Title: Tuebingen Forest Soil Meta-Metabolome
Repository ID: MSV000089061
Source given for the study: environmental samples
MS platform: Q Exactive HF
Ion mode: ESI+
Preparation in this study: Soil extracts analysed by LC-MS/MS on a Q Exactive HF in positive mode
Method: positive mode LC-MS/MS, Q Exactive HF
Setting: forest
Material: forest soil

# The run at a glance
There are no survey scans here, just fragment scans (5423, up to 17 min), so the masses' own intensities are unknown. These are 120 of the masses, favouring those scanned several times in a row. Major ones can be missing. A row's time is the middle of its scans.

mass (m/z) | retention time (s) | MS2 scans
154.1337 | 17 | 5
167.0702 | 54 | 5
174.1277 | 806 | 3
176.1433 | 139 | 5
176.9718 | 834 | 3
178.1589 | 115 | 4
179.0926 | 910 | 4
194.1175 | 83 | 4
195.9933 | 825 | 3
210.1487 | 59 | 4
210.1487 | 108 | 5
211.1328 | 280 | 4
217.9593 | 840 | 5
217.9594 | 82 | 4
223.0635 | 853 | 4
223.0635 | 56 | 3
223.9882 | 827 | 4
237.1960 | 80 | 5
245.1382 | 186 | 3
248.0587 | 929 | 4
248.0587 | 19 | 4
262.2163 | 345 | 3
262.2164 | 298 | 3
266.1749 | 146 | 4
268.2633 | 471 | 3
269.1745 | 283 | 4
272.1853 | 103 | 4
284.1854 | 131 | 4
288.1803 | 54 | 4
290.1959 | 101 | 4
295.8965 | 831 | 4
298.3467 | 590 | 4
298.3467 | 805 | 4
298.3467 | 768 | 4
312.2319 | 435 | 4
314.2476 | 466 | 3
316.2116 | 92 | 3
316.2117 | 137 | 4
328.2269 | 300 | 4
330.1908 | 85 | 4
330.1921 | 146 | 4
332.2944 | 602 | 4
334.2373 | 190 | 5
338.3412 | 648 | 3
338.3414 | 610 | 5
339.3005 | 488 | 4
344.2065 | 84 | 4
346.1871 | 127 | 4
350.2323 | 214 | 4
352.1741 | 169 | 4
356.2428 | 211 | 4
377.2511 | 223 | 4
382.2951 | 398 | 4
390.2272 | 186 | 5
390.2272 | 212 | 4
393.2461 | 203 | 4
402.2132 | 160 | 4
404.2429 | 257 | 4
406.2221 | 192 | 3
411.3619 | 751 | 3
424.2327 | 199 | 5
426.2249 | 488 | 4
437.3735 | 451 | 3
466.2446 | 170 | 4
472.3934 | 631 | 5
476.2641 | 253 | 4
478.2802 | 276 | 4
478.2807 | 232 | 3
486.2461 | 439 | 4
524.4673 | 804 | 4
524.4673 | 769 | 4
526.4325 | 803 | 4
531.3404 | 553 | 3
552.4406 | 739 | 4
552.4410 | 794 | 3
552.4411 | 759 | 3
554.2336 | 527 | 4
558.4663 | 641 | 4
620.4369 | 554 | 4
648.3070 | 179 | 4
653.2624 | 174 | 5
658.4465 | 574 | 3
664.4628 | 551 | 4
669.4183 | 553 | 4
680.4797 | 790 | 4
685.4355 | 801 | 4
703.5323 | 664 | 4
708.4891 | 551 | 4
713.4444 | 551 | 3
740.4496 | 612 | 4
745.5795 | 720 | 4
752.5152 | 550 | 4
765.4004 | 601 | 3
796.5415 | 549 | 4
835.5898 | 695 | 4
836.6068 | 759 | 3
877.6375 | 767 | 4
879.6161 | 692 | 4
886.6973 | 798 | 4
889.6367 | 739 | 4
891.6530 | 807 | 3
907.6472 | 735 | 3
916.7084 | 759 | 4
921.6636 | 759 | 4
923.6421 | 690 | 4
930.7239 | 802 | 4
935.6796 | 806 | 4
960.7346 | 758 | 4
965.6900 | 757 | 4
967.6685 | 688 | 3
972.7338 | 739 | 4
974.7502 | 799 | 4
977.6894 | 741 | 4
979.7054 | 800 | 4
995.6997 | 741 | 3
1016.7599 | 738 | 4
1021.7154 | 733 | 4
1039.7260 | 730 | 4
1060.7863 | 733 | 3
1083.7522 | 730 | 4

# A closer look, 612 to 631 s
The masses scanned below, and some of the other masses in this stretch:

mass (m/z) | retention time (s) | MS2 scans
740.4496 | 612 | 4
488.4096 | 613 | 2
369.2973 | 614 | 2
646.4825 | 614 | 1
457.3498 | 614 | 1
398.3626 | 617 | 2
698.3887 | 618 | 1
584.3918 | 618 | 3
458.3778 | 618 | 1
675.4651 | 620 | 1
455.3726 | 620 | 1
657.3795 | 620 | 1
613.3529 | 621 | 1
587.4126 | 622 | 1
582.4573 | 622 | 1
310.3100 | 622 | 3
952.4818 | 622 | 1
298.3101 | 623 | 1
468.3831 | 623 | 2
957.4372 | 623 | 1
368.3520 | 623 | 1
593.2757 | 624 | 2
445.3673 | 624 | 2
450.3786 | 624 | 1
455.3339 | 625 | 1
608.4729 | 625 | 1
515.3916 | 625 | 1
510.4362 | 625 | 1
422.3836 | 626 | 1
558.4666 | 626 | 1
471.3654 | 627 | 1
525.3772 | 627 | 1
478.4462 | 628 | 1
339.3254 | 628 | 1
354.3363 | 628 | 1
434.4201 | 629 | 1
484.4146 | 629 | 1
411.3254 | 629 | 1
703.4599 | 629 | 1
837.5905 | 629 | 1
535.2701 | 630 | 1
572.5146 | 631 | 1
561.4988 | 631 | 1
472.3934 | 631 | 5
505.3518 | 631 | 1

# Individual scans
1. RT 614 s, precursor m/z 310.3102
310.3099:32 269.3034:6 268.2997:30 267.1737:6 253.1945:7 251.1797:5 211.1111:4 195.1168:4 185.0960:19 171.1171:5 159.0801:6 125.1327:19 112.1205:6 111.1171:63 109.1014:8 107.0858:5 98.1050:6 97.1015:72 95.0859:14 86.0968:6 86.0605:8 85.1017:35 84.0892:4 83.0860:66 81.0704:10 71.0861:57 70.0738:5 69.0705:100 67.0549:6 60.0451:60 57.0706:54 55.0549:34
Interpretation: The ion is C20H40NO+. (p = 1.00).
Annotated peaks:
  310.3099 = C20H40NO+ (precursor)
  268.2997 = C18H38N+ loss of C2H2O
  125.1327 = C9H17+
  111.1171 = C8H15+
  109.1014 = C8H13+
  107.0858 = C8H11+
  97.1015 = C7H13+
  95.0859 = C7H11+
  86.0968 = C5H12N+
  86.0605 = C4H8NO+
  85.1017 = C6H13+
  83.0860 = C6H11+
  81.0704 = C6H9+
  71.0861 = C5H11+
  69.0705 = C5H9+
  67.0549 = C5H7+
  60.0451 = C2H6NO+
  57.0706 = C4H9+
  55.0549 = C4H7+

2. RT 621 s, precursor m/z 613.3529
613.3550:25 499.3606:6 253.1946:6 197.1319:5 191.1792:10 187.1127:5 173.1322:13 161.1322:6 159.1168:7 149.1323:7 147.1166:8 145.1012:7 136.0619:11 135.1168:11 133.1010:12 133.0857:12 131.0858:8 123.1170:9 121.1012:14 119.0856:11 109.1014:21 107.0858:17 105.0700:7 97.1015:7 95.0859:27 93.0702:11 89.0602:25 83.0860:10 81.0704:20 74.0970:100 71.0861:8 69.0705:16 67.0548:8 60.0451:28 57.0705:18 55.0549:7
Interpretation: By mass alone: 161.1322 C12H17+, 149.1323 C11H17+, 119.0856 C9H11+, 109.1014 C8H13+, 107.0858 C8H11+, 105.0700 C8H9+, 97.1015 C7H13+, 95.0859 C7H11+, 93.0702 C7H9+, 89.0602 C4H9O2+, 83.0860 C6H11+, 81.0704 C6H9+, 74.0970 C4H12N+, 71.0861 C5H11+.

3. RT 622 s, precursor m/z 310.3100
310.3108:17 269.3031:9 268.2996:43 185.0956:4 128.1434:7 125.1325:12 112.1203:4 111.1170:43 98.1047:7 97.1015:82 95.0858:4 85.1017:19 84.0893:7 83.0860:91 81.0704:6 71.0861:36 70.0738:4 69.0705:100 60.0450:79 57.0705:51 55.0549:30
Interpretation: The ion is C20H40NO+. (p = 1.00).
Annotated peaks:
  310.3108 = C20H40NO+ (precursor)
  268.2996 = C18H38N+ loss of C2H2O
  128.1434 = C8H18N+
  125.1325 = C9H17+
  111.1170 = C8H15+
  97.1015 = C7H13+
  95.0858 = C7H11+
  85.1017 = C6H13+
  83.0860 = C6H11+
  81.0704 = C6H9+
  71.0861 = C5H11+
  69.0705 = C5H9+
  60.0450 = C2H6NO+
  57.0705 = C4H9+
  55.0549 = C4H7+

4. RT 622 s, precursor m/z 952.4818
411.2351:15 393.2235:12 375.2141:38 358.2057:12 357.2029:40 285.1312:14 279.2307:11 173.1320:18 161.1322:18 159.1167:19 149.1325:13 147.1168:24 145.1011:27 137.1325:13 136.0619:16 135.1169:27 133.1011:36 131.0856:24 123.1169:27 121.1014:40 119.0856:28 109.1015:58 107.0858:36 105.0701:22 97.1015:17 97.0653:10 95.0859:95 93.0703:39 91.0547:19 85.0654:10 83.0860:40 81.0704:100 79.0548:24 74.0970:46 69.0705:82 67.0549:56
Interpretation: By mass alone: 149.1325 C11H17+, 137.1325 C10H17+, 119.0856 C9H11+, 109.1015 C8H13+, 107.0858 C8H11+, 105.0701 C8H9+, 97.1015 C7H13+, 97.0653 C6H9O+, 95.0859 C7H11+, 93.0703 C7H9+, 91.0547 C7H7+, 83.0860 C6H11+, 81.0704 C6H9+, 79.0548 C6H7+, 74.0970 C4H12N+.

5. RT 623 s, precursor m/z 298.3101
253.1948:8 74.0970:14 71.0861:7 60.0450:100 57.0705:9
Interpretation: Likely formula C19H39NO ([M+H]+, ion C19H40NO+). (p = 0.93).
Candidates for C19H39NO [M+H]+, with the chance of each:
  N-heptadecan-2-ylacetamide, CCCCCCCCCCCCCCCC(C)NC(C)=O, p=11%
  N-heptadecylacetamide, CCCCCCCCCCCCCCCCCNC(C)=O, p=5%
  other, p=84%
Annotated peaks:
  74.0970 = C4H12N+
  71.0861 = C5H11+
  60.0450 = C2H6NO+
  57.0705 = C4H9+

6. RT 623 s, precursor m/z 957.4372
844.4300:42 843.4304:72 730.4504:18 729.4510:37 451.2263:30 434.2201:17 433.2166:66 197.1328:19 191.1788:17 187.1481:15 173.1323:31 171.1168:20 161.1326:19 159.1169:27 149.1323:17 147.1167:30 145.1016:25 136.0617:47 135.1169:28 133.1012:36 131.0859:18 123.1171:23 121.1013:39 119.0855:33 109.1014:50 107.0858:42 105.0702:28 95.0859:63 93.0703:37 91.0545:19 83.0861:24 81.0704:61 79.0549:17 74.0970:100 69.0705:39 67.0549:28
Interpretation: By mass alone: 161.1326 C12H17+, 149.1323 C11H17+, 119.0855 C9H11+, 109.1014 C8H13+, 107.0858 C8H11+, 105.0702 C8H9+, 95.0859 C7H11+, 93.0703 C7H9+, 91.0545 C7H7+, 83.0861 C6H11+, 81.0704 C6H9+, 74.0970 C4H12N+.

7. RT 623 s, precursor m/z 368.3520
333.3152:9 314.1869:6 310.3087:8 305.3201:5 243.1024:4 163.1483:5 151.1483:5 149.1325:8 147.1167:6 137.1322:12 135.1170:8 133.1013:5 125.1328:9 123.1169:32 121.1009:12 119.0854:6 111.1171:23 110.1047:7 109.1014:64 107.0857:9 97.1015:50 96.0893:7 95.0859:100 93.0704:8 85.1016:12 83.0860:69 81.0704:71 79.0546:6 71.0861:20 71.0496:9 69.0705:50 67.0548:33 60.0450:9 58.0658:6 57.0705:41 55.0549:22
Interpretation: The ion is C23H46NO2+. (p = 0.99).
Annotated peaks:
  333.3152 = C23H41O+ loss of H2O + NH3
  305.3201 = C22H41+ loss of CH5NO2
  163.1483 = C12H19+
  151.1483 = C11H19+
  149.1325 = C11H17+
  137.1322 = C10H17+
  125.1328 = C9H17+
  119.0854 = C9H11+
  111.1171 = C8H15+
  109.1014 = C8H13+
  107.0857 = C8H11+
  97.1015 = C7H13+
  95.0859 = C7H11+
  93.0704 = C7H9+
  85.1016 = C6H13+
  83.0860 = C6H11+
  81.0704 = C6H9+
  79.0546 = C6H7+
  71.0861 = C5H11+
  71.0496 = C4H7O+
  69.0705 = C5H9+
  67.0548 = C5H7+
  60.0450 = C2H6NO+
  58.0658 = C3H8N+
  57.0705 = C4H9+
  55.0549 = C4H7+

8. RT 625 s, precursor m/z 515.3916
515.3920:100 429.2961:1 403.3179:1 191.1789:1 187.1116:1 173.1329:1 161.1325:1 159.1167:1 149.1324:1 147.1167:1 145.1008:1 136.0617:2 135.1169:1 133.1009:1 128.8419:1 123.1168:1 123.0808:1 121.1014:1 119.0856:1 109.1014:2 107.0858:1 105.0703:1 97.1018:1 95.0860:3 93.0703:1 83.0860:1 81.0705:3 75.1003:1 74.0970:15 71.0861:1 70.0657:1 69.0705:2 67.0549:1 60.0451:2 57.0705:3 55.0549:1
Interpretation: Tentative composition C32H52NO4+. What was isolated is the M+1 isotope of that ion. (p = 0.74)

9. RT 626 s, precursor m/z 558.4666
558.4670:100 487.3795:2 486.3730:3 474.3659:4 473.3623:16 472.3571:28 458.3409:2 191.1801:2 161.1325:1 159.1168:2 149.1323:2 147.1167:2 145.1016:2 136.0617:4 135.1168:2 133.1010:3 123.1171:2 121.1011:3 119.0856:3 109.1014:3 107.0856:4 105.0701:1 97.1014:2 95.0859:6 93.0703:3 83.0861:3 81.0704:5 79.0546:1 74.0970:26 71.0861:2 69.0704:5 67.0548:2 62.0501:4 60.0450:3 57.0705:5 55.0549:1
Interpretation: By mass alone: 149.1323 C11H17+, 119.0856 C9H11+, 109.1014 C8H13+, 107.0856 C8H11+, 105.0701 C8H9+, 97.1014 C7H13+, 95.0859 C7H11+, 93.0703 C7H9+, 83.0861 C6H11+, 81.0704 C6H9+, 74.0970 C4H12N+.

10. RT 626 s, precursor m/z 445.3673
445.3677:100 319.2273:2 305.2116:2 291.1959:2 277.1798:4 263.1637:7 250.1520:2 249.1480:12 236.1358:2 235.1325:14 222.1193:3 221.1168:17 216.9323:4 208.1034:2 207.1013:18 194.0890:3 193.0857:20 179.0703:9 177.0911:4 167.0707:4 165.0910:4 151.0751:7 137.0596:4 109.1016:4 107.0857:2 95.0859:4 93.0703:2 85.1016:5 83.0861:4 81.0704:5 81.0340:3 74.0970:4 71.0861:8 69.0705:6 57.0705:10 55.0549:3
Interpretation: Tentative composition C29H49O3+. (p = 0.81).
Annotated peaks:
  445.3677 = C29H49O3+ (precursor)
  319.2273 = C20H31O3+
  305.2116 = C19H29O3+
  291.1959 = C18H27O3+
  277.1798 = C17H25O3+
  263.1637 = C16H23O3+
  249.1480 = C15H21O3+
  235.1325 = C14H19O3+
  221.1168 = C13H17O3+
  207.1013 = C12H15O3+
  193.0857 = C11H13O3+
  179.0703 = C10H11O3+
  177.0911 = C11H13O2+
  167.0707 = C9H11O3+
  165.0910 = C10H13O2+
  151.0751 = C9H11O2+
  137.0596 = C8H9O2+
  109.1016 = C8H13+
  107.0857 = C8H11+
  95.0859 = C7H11+
  93.0703 = C7H9+
  85.1016 = C6H13+
  83.0861 = C6H11+
  81.0704 = C6H9+
  81.0340 = C5H5O+
  71.0861 = C5H11+
  69.0705 = C5H9+
  57.0705 = C4H9+
  55.0549 = C4H7+

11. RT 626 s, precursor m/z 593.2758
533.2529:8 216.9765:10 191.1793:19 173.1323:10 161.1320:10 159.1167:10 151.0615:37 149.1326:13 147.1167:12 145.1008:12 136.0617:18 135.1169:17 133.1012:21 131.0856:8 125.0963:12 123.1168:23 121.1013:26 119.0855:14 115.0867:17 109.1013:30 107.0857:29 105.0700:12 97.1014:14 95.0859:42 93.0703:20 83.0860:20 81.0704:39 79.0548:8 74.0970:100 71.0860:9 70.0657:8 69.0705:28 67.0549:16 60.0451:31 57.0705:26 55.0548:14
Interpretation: By mass alone: 151.0615 C6H7N4O+, 149.1326 C11H17+, 125.0963 C8H13O+, 119.0855 C9H11+, 115.0867 C5H11N2O+, 109.1013 C8H13+, 107.0857 C8H11+, 105.0700 C8H9+, 97.1014 C7H13+, 95.0859 C7H11+, 93.0703 C7H9+, 83.0860 C6H11+, 81.0704 C6H9+, 74.0970 C4H12N+, 71.0860 C5H11+, 70.0657 C4H8N+.

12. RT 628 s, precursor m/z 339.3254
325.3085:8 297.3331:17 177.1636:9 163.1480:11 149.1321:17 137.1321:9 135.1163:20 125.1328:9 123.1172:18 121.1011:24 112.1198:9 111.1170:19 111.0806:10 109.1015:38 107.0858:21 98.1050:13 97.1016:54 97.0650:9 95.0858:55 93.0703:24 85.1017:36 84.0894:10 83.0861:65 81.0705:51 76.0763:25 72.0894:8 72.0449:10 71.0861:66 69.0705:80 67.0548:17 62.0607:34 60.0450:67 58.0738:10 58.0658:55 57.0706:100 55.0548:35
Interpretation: Likely formula C22H44O3 ([M+H-H2O]+, ion C22H43O2+). (p = 0.80). Class: Fatty Acyls.
Annotated peaks:
  177.1636 = C13H21+
  163.1480 = C12H19+
  149.1321 = C11H17+
  137.1321 = C10H17+
  125.1328 = C9H17+
  111.1170 = C8H15+
  111.0806 = C7H11O+
  109.1015 = C8H13+
  107.0858 = C8H11+
  97.1016 = C7H13+
  97.0650 = C6H9O+
  95.0858 = C7H11+
  93.0703 = C7H9+
  85.1017 = C6H13+
  83.0861 = C6H11+
  81.0705 = C6H9+
  71.0861 = C5H11+
  69.0705 = C5H9+
  67.0548 = C5H7+
  57.0706 = C4H9+
  55.0548 = C4H7+

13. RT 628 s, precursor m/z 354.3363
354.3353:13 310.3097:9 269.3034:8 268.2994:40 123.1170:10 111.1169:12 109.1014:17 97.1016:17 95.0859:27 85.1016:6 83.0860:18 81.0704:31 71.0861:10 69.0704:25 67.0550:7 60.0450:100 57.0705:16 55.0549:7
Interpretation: Likely formula C22H43NO2 ([M+H]+, ion C22H44NO2+). A better scan would help confirm this. (p = 0.75).
Annotated peaks:
  354.3353 = C22H44NO2+ (precursor)
  268.2994 = C18H38N+ loss of C4H6O2
  111.1169 = C8H15+
  109.1014 = C8H13+
  97.1016 = C7H13+
  95.0859 = C7H11+
  85.1016 = C6H13+
  83.0860 = C6H11+
  81.0704 = C6H9+
  71.0861 = C5H11+
  69.0704 = C5H9+
  67.0550 = C5H7+
  60.0450 = C2H6NO+
  57.0705 = C4H9+
  55.0549 = C4H7+

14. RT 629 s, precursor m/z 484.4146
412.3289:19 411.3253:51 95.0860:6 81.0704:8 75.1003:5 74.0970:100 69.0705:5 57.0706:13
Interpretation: By mass alone: 95.0860 C7H11+, 81.0704 C6H9+.

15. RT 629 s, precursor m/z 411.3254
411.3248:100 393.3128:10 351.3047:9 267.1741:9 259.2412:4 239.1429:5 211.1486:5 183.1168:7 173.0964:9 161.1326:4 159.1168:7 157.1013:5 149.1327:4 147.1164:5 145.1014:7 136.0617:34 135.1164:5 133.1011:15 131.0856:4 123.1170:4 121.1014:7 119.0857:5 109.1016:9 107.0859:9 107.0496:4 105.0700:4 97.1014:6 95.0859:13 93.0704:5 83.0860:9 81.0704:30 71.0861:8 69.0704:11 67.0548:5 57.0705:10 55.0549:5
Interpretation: The ion is C28H43O2+. (p = 1.00). Class: Steroids and steroid derivatives.
Annotated peaks:
  411.3248 = C28H43O2+ (precursor)
  351.3047 = C26H39+ loss of C2H4O2
  267.1741 = C19H23O+
  239.1429 = C17H19O+
  211.1486 = C16H19+
  183.1168 = C14H15+
  173.0964 = C12H13O+
  161.1326 = C12H17+
  149.1327 = C11H17+
  119.0857 = C9H11+
  109.1016 = C8H13+
  107.0859 = C8H11+
  107.0496 = C7H7O+
  105.0700 = C8H9+
  97.1014 = C7H13+
  95.0859 = C7H11+
  93.0704 = C7H9+
  83.0860 = C6H11+
  81.0704 = C6H9+
  71.0861 = C5H11+
  69.0704 = C5H9+
  67.0548 = C5H7+
  57.0705 = C4H9+
  55.0549 = C4H7+

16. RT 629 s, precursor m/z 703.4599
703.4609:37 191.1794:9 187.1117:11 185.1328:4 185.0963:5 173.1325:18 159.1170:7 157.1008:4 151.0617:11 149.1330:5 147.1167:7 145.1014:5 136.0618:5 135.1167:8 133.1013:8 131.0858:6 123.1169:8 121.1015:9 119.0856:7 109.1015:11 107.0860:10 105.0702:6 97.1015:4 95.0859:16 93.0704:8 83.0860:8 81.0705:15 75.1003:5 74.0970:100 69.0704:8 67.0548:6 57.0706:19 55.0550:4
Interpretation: By mass alone: 151.0617 C6H7N4O+, 119.0856 C9H11+, 109.1015 C8H13+, 107.0860 C8H11+, 105.0702 C8H9+, 95.0859 C7H11+, 93.0704 C7H9+, 83.0860 C6H11+, 69.0704 C5H9+.

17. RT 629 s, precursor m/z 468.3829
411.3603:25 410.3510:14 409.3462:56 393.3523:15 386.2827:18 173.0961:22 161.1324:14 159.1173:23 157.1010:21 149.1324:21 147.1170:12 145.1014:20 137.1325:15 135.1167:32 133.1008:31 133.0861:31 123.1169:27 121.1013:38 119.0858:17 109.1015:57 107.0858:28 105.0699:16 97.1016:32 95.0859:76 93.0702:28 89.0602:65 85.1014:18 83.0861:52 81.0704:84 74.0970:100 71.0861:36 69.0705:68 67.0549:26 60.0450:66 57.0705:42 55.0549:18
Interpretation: Tentative composition C31H50NO2+. This ion alone may not settle the call. (p = 0.74).
Annotated peaks:
  409.3462 = C29H45O+ loss of C2H5NO
  393.3523 = C29H45+ loss of C2H5NO2
  173.0961 = C12H13O+
  161.1324 = C12H17+
  149.1324 = C11H17+
  137.1325 = C10H17+
  119.0858 = C9H11+
  109.1015 = C8H13+
  107.0858 = C8H11+
  105.0699 = C8H9+
  97.1016 = C7H13+
  95.0859 = C7H11+
  93.0702 = C7H9+
  85.1014 = C6H13+
  83.0861 = C6H11+
  81.0704 = C6H9+
  74.0970 = C4H12N+
  71.0861 = C5H11+
  69.0705 = C5H9+
  67.0549 = C5H7+
  60.0450 = C2H6NO+
  57.0705 = C4H9+
  55.0549 = C4H7+

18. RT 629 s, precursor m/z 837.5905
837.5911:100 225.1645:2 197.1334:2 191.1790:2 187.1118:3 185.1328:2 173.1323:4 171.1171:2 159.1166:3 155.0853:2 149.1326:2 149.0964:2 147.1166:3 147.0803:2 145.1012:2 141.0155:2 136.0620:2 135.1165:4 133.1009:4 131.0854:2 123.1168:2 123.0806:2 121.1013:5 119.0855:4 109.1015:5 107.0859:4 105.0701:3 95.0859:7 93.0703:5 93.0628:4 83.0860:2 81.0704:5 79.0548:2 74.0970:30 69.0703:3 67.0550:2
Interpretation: Likely formula C42H86O14 ([M+Na]+, ion C42H86NaO14+). (p = 0.83). Class: Organooxygen compounds. This ion alone may not settle the call.
Annotated peaks:
  837.5911 = C42H86NaO14+ (precursor)
  225.1645 = C17H21+
  197.1334 = C15H17+
  191.1790 = C14H23+
  187.1118 = C13H15O+
  185.1328 = C14H17+
  155.0853 = C12H11+
  149.1326 = C11H17+
  149.0964 = C10H13O+
  147.0803 = C10H11O+
  123.0806 = C8H11O+
  119.0855 = C9H11+
  109.1015 = C8H13+
  107.0859 = C8H11+
  105.0701 = C8H9+
  95.0859 = C7H11+
  93.0703 = C7H9+
  83.0860 = C6H11+
  81.0704 = C6H9+
  79.0548 = C6H7+
  69.0703 = C5H9+
  67.0550 = C5H7+

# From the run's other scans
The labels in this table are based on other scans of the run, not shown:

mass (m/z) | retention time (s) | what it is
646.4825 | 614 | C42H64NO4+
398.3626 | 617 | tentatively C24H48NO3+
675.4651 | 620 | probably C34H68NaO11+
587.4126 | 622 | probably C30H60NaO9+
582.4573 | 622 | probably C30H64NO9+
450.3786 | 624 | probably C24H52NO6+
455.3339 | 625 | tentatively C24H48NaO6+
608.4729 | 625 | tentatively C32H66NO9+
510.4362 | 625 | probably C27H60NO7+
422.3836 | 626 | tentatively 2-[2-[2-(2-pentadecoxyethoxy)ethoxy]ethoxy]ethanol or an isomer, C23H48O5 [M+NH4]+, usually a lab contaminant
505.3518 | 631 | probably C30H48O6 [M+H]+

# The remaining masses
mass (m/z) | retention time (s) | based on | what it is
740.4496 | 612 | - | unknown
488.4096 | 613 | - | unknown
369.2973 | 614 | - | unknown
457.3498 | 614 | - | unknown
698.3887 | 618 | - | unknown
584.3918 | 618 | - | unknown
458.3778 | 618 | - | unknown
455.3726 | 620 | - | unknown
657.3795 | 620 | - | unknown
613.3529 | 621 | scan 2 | unknown
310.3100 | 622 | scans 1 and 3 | C20H40NO+
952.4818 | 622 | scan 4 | unknown
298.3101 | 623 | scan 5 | probably C19H39NO [M+H]+
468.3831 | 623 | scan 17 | tentatively C31H50NO2+
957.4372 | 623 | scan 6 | unknown
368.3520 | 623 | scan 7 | C23H46NO2+
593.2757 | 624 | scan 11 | unknown
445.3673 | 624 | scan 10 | tentatively C29H49O3+
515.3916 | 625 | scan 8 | perhaps an isotope peak of C32H52NO4+
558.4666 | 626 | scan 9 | unknown
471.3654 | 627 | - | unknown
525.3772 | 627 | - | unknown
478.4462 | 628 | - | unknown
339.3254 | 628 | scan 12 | probably C22H44O3 [M+H-H2O]+
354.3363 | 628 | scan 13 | probably C22H43NO2 [M+H]+
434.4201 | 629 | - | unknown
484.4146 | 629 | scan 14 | unknown
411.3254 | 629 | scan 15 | C28H43O2+
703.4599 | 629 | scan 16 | unknown
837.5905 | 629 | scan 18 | probably C42H86O14 [M+Na]+
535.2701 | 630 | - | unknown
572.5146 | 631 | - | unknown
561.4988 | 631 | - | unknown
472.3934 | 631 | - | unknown